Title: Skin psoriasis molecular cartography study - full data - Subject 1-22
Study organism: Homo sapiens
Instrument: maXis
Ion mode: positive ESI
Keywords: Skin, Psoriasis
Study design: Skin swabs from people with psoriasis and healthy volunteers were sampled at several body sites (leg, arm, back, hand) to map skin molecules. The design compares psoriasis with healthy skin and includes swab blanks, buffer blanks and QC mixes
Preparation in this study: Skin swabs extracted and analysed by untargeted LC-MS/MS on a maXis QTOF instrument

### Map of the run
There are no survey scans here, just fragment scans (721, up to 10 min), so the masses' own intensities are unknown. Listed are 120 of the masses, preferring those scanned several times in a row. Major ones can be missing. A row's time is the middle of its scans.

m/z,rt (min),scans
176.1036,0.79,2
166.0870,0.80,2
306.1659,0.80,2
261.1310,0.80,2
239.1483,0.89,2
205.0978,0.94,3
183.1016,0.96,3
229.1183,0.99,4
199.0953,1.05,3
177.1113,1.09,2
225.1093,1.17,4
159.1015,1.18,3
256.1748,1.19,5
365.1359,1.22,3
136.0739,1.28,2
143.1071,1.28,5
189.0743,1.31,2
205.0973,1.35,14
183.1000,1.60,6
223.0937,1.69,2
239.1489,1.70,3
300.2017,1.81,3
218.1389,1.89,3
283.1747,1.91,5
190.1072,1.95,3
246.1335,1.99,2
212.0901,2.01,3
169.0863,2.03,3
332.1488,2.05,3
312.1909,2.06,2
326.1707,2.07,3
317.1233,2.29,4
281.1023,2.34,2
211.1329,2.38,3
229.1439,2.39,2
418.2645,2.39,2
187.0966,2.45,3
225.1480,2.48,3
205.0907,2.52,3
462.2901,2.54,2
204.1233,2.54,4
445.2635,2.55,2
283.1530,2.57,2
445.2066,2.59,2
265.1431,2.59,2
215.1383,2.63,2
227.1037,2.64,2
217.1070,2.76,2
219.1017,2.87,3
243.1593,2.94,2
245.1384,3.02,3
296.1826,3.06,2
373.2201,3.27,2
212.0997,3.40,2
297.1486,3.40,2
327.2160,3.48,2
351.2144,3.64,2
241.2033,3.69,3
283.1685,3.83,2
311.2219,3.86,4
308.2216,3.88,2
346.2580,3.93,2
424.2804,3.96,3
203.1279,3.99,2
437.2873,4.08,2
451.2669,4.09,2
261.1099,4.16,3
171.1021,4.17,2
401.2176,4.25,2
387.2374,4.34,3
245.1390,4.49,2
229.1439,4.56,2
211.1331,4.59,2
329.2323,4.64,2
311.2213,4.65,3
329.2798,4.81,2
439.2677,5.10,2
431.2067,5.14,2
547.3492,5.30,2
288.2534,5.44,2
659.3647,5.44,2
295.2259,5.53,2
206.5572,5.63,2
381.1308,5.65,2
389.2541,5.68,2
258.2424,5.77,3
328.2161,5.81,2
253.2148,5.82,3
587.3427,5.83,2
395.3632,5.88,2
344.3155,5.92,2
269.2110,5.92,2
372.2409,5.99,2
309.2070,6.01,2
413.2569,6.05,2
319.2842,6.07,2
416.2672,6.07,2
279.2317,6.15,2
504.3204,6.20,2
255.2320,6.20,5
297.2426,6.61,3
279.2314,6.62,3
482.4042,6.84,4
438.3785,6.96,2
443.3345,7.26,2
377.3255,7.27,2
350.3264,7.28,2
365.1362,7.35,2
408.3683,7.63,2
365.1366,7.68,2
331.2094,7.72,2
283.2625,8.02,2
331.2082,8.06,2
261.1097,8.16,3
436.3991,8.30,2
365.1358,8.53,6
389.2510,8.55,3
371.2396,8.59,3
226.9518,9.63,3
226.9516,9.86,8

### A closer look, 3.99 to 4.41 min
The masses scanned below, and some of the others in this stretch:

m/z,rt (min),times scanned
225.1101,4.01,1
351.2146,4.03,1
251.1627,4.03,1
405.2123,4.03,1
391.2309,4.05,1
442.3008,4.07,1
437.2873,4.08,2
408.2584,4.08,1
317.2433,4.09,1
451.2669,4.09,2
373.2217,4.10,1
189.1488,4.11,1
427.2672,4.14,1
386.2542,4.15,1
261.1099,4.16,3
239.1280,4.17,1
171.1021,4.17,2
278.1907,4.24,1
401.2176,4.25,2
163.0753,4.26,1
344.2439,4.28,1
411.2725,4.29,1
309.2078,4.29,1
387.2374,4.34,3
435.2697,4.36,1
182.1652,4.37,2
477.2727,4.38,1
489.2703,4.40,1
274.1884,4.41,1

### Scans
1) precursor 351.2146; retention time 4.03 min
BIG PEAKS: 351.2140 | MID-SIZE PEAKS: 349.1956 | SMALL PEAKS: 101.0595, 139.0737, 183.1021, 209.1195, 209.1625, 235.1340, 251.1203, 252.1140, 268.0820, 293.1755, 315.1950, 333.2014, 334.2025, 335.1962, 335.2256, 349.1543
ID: Ion formula C20H31O5+; adduct and structure open. A better scan would help confirm this.

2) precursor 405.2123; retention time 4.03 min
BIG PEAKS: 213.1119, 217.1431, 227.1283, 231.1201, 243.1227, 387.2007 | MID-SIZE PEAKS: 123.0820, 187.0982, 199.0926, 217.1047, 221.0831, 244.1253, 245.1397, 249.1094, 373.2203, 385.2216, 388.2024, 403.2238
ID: Neutral losses: H2O to 387.2007. Formula: undetermined. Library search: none.

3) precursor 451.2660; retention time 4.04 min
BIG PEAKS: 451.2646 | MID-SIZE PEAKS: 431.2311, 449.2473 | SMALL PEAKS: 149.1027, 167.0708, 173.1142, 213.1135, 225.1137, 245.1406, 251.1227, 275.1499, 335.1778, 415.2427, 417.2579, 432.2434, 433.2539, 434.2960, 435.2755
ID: Ion formula probably C23H40NaO7+.

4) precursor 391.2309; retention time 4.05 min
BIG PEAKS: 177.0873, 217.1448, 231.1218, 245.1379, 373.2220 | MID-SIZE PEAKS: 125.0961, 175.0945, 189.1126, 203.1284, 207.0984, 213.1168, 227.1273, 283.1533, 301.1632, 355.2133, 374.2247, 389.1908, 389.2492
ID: Ion formula probably C15H31N6O6+. A better scan would help confirm this. (p = 0.78).
Peak assignments:
  125.0961 C8H13O+
  231.1218 C11H19O5+
  283.1533 C13H21N3O4+•

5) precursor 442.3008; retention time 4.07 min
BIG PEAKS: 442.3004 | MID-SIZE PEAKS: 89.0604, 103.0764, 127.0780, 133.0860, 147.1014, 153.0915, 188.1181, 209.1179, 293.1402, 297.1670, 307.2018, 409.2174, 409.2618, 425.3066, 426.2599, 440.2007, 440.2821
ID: Ion formula C20H44NO9+; adduct and structure open. A better scan would help confirm this.

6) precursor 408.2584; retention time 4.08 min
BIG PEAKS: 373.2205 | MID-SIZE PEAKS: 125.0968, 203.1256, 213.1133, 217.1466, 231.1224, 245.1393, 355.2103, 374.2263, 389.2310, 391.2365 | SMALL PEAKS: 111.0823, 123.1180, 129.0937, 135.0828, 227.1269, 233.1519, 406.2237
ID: Ion formula probably C19H38NO8+. A better scan would help confirm this. (p = 0.89).
Peak assignments:
  125.0968 C8H13O+
  213.1133 C11H17O4+
  217.1466 C14H19NO+•
  231.1224 C11H19O5+
  245.1393 C12H21O5+
  355.2103 C19H31O6+ (2 H2O + NH3 lost)
  373.2205 C19H33O7+ (H2O + NH3 lost)

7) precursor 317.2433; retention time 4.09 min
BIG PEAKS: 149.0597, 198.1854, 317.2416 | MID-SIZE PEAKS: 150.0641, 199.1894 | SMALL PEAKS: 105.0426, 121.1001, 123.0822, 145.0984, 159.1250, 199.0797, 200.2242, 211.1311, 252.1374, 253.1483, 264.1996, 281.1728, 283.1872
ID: Likely 2-[2-(decanoylamino)ethyl-(2-hydroxyethyl)amino]acetic acid, CCCCCCCCCC(=O)NCCN(CCO)CC(=O)O (C16H32N2O4, [M+H]+). (p = 0.72). Likely class: Carboxylic acids and derivatives. A better scan would help confirm this.
Candidates for C16H32N2O4 [M+H]+, with the chance of each:
  2-[2-(decanoylamino)ethyl-(2-hydroxyethyl)amino]acetic acid, CCCCCCCCCC(=O)NCCN(CCO)CC(=O)O (72%)
  not listed (28%)
Peak assignments:
  121.1001 C9H13+
  149.0597 C9H9O2+
  198.1854 C12H24NO+ (*CCNC(=O)CCCCCCCCC)
  317.2416 C16H33N2O4+ (precursor)

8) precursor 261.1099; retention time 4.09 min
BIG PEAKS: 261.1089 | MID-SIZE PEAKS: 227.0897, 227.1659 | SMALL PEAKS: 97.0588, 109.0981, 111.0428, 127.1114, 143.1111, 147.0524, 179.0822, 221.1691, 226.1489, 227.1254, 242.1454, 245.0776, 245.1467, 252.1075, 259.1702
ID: Ion formula probably C13H18NaO4+. A better scan would help confirm this.

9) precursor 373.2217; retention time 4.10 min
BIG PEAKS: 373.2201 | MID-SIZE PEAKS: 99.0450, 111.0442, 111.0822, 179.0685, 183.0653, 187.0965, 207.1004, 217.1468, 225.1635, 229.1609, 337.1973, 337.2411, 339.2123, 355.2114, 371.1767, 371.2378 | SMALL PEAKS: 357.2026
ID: Ion formula C19H33O7+; adduct and structure open. This ion alone may not settle the call.

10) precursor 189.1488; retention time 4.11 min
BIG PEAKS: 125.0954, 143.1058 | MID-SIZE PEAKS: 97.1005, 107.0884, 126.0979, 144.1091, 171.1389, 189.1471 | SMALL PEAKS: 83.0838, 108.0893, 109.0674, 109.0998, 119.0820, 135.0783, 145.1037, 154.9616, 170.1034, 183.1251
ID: Ion C10H21O3+, likely [M+H]+ of C10H20O3; structure open. A better scan would help confirm this. (p = 0.92).
Peak assignments:
  97.1005 C7H13+ (C3H8O3 lost)
  125.0954 C8H13O+
  143.1058 C8H15O2+ (C2H6O lost)
  171.1389 C10H19O2+ (H2O lost)
  189.1471 C10H21O3+ (precursor)

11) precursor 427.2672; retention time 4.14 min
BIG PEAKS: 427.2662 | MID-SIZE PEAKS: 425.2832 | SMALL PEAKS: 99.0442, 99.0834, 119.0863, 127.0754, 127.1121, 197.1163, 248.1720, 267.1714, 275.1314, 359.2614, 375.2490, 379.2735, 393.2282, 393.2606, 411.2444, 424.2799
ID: Ion formula probably C23H39O7+. A better scan would help confirm this.

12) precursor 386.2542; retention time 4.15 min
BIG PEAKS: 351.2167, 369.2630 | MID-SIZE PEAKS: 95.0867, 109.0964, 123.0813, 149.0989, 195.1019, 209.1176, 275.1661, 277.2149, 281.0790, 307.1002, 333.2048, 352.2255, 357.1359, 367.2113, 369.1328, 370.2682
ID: Ion formula probably C20H36NO6+.

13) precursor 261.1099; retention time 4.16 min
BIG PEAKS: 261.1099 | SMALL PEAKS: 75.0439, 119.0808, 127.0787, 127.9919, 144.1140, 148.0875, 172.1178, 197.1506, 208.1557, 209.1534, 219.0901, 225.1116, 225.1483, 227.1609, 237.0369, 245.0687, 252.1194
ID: Ion formula probably C13H18NaO4+. A better scan would help confirm this.

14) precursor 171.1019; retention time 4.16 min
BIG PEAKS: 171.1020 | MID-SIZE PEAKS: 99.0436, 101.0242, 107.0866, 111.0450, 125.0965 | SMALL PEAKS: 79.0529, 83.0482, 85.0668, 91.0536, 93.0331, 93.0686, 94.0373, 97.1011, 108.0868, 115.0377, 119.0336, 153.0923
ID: Ion formula C9H15O3+; adduct and structure open. (p = 1.00).
Peak assignments:
  79.0529 C6H7+ (C3H8O3 lost)
  83.0482 C5H7O+ (C4H8O2 lost)
  91.0536 C7H7+
  93.0331 C6H5O+
  93.0686 C7H9+ (C2H6O3 lost)
  97.1011 C7H13+ (C2H2O3 lost)
  99.0436 C5H7O2+ (C4H8O lost)
  101.0242 C4H5O3+ (C5H10 lost)
  107.0866 C8H11+ (CH2O2 + H2O lost)
  111.0450 C6H7O2+ (C3H8O lost)
  115.0377 C5H7O3+ (C4H8 lost)
  125.0965 C8H13O+ (CH2O2 lost)
  171.1020 C9H15O3+ (precursor)

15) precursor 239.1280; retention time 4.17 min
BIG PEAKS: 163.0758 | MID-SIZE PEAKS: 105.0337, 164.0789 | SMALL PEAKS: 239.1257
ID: Ion C13H19O4+, likely [M+H]+ of C13H18O4; structure open. (p = 1.00). Likely class: Benzene and substituted derivatives.
Peak assignments:
  105.0337 C7H5O+
  163.0758 C10H11O2+ (C3H8O2 lost)
  239.1257 C13H19O4+ (precursor)

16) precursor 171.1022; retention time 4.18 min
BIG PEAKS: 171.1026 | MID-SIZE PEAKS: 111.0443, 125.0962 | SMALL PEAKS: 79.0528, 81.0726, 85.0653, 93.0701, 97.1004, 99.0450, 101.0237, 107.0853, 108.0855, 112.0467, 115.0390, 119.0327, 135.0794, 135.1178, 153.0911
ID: Ion formula C9H15O3+; adduct and structure open. (p = 1.00).
Peak assignments:
  85.0653 C5H9O+ (C4H6O2 lost)
  93.0701 C7H9+ (C2H6O3 lost)
  97.1004 C7H13+ (C2H2O3 lost)
  99.0450 C5H7O2+ (C4H8O lost)
  101.0237 C4H5O3+ (C5H10 lost)
  107.0853 C8H11+ (CH2O2 + H2O lost)
  111.0443 C6H7O2+ (C3H8O lost)
  115.0390 C5H7O3+ (C4H8 lost)
  125.0962 C8H13O+ (CH2O2 lost)
  135.0794 C9H11O+ (2 H2O lost)
  153.0911 C9H13O2+ (H2O lost)
  171.1026 C9H15O3+ (precursor)

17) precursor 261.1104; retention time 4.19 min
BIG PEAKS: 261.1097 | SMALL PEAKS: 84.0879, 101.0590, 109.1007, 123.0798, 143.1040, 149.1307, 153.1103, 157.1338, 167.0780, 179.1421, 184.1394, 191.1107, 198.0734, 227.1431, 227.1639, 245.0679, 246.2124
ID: Comes out with scan 15, and the two masses fit one molecule, C13H18O4, as [M+H]+ there and [M+Na]+ here. The ion is then C13H18NaO4+.

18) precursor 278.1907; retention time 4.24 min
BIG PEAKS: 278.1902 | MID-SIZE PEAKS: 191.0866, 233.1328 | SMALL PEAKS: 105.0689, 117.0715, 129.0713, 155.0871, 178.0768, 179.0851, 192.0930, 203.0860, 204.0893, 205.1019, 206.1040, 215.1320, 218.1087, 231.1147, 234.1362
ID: Ion formula C20H24N+; adduct and structure open. (p = 1.00). Likely class: Dibenzocycloheptenes.
Peak assignments:
  105.0689 C8H9+
  178.0768 C14H10+•
  179.0851 C14H11+ (C6H13N lost)
  191.0866 C15H11+ (C5H13N lost)
  205.1019 C16H13+ (C4H11N lost)
  218.1087 C17H14+•
  233.1328 C18H17+ (C2H7N lost)
  278.1902 C20H24N+ (precursor)

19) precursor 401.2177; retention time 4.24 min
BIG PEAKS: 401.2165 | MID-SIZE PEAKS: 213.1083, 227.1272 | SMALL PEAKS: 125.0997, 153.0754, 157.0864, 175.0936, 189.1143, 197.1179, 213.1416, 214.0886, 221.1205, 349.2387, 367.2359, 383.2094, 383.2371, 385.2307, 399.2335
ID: Ion formula probably C20H33O8+. A better scan would help confirm this.

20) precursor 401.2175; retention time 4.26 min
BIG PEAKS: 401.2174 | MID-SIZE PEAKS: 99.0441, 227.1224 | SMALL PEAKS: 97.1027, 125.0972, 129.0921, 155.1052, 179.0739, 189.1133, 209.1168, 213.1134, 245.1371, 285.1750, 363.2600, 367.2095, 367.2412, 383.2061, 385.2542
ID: Ion formula probably C20H33O8+. A better scan would help confirm this.

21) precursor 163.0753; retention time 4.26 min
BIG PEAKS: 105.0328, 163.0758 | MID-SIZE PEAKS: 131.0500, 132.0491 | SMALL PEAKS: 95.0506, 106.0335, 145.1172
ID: Ion formula C10H11O2+; adduct and structure open. (p = 1.00).
Candidates for C10H10O2 [M+H]+, with the chance of each:
  Allyl benzoate, C=CCOC(=O)c1ccccc1 (29%)
  Benzoylacetone, CC(=O)CC(=O)c1ccccc1 (5%)
  not listed (66%)
Peak assignments:
  105.0328 C7H5O+ (C3H6O lost)
  131.0500 C9H7O+ (CH4O lost)
  163.0758 C10H11O2+ (precursor)

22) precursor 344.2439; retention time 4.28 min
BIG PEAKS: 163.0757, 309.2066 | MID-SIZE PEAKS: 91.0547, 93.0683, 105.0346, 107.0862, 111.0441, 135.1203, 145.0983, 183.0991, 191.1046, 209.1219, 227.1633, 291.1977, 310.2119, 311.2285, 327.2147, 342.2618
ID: Ion formula probably C18H34NO5+.

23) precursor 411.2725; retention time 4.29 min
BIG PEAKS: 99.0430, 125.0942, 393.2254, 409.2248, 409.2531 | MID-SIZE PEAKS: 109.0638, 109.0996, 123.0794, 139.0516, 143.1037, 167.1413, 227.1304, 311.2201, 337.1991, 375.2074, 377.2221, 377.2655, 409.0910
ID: Ion formula probably C23H39O6+. A better scan would help confirm this. Some main peaks are unassigned, so the spectrum may be mixed.

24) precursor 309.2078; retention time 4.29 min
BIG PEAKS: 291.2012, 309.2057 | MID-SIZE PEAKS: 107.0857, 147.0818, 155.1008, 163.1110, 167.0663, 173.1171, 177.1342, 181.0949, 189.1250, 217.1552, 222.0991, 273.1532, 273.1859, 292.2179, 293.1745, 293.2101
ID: Ion formula C18H29O4+; adduct and structure open. A better scan would help confirm this. Some main peaks are unassigned, so the spectrum may be mixed.

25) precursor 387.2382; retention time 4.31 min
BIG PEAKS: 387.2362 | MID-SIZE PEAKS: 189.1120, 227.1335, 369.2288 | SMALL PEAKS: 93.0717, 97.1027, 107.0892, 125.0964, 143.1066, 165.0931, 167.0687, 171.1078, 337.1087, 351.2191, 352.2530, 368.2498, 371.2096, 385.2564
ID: Ion formula probably C20H35O7+.

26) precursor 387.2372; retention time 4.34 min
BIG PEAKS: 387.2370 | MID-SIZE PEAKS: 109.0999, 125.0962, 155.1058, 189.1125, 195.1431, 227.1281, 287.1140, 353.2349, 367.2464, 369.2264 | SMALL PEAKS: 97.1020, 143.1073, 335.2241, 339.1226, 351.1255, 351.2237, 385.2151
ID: Ion formula probably C20H35O7+. A better scan would help confirm this.

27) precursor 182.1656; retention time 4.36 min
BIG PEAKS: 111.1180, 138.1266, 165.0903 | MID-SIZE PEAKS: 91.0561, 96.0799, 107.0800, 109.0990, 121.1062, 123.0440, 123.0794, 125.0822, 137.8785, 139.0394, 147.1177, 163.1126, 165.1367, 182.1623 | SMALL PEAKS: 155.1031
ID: Ion formula probably C10H20N3+.

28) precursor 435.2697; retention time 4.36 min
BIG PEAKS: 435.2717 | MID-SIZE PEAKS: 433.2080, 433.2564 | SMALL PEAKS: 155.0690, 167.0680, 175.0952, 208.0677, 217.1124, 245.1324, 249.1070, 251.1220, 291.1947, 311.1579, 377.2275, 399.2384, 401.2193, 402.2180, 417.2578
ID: Neutral losses: H2O to 417.2578. Formula: undetermined. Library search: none.

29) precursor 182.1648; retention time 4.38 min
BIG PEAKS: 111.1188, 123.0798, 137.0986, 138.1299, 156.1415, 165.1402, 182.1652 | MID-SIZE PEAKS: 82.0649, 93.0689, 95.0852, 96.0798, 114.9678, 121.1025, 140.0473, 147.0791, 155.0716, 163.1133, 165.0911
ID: Ion formula probably C10H20N3+.

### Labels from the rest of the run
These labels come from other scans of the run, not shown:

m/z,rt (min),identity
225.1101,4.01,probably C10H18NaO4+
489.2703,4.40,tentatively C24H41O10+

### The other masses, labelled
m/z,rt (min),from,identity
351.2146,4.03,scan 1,probably C20H31O5+
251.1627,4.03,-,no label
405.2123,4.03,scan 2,no label
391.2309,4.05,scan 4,tentatively C15H31N6O6+
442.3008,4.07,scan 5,probably C20H44NO9+
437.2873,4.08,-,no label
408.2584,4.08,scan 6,tentatively C19H38NO8+
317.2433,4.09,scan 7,"likely 2-[2-(decanoylamino)ethyl-(2-hydroxyethyl)amino]acetic acid, C16H32N2O4 [M+H]+, usually a lab contaminant"
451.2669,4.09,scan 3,tentatively C23H40NaO7+
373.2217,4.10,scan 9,probably C19H33O7+
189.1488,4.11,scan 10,probably C10H20O3 [M+H]+
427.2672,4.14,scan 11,tentatively C23H39O7+
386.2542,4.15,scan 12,tentatively C20H36NO6+
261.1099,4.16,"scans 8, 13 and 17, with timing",probably [M+Na]+ of the molecule that gives 239.1280 (C13H18O4)
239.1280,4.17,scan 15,probably C13H18O4 [M+H]+
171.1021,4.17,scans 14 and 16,C9H15O3+
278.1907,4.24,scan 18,C20H24N+
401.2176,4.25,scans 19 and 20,tentatively C20H33O8+
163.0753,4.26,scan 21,C10H11O2+
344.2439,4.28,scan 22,tentatively C18H34NO5+
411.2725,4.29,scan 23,tentatively C23H39O6+ (the spectrum may be mixed)
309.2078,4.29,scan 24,probably C18H29O4+ (the spectrum may be mixed)
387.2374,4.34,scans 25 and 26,tentatively C20H35O7+
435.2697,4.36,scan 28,no label
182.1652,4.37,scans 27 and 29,tentatively C10H20N3+
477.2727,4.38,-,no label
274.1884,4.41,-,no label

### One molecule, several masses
- At 4.17 min, 2 masses probably come from one molecule, C13H18O4: 239.1280 [M+H]+ and 261.1099 [M+Na]+.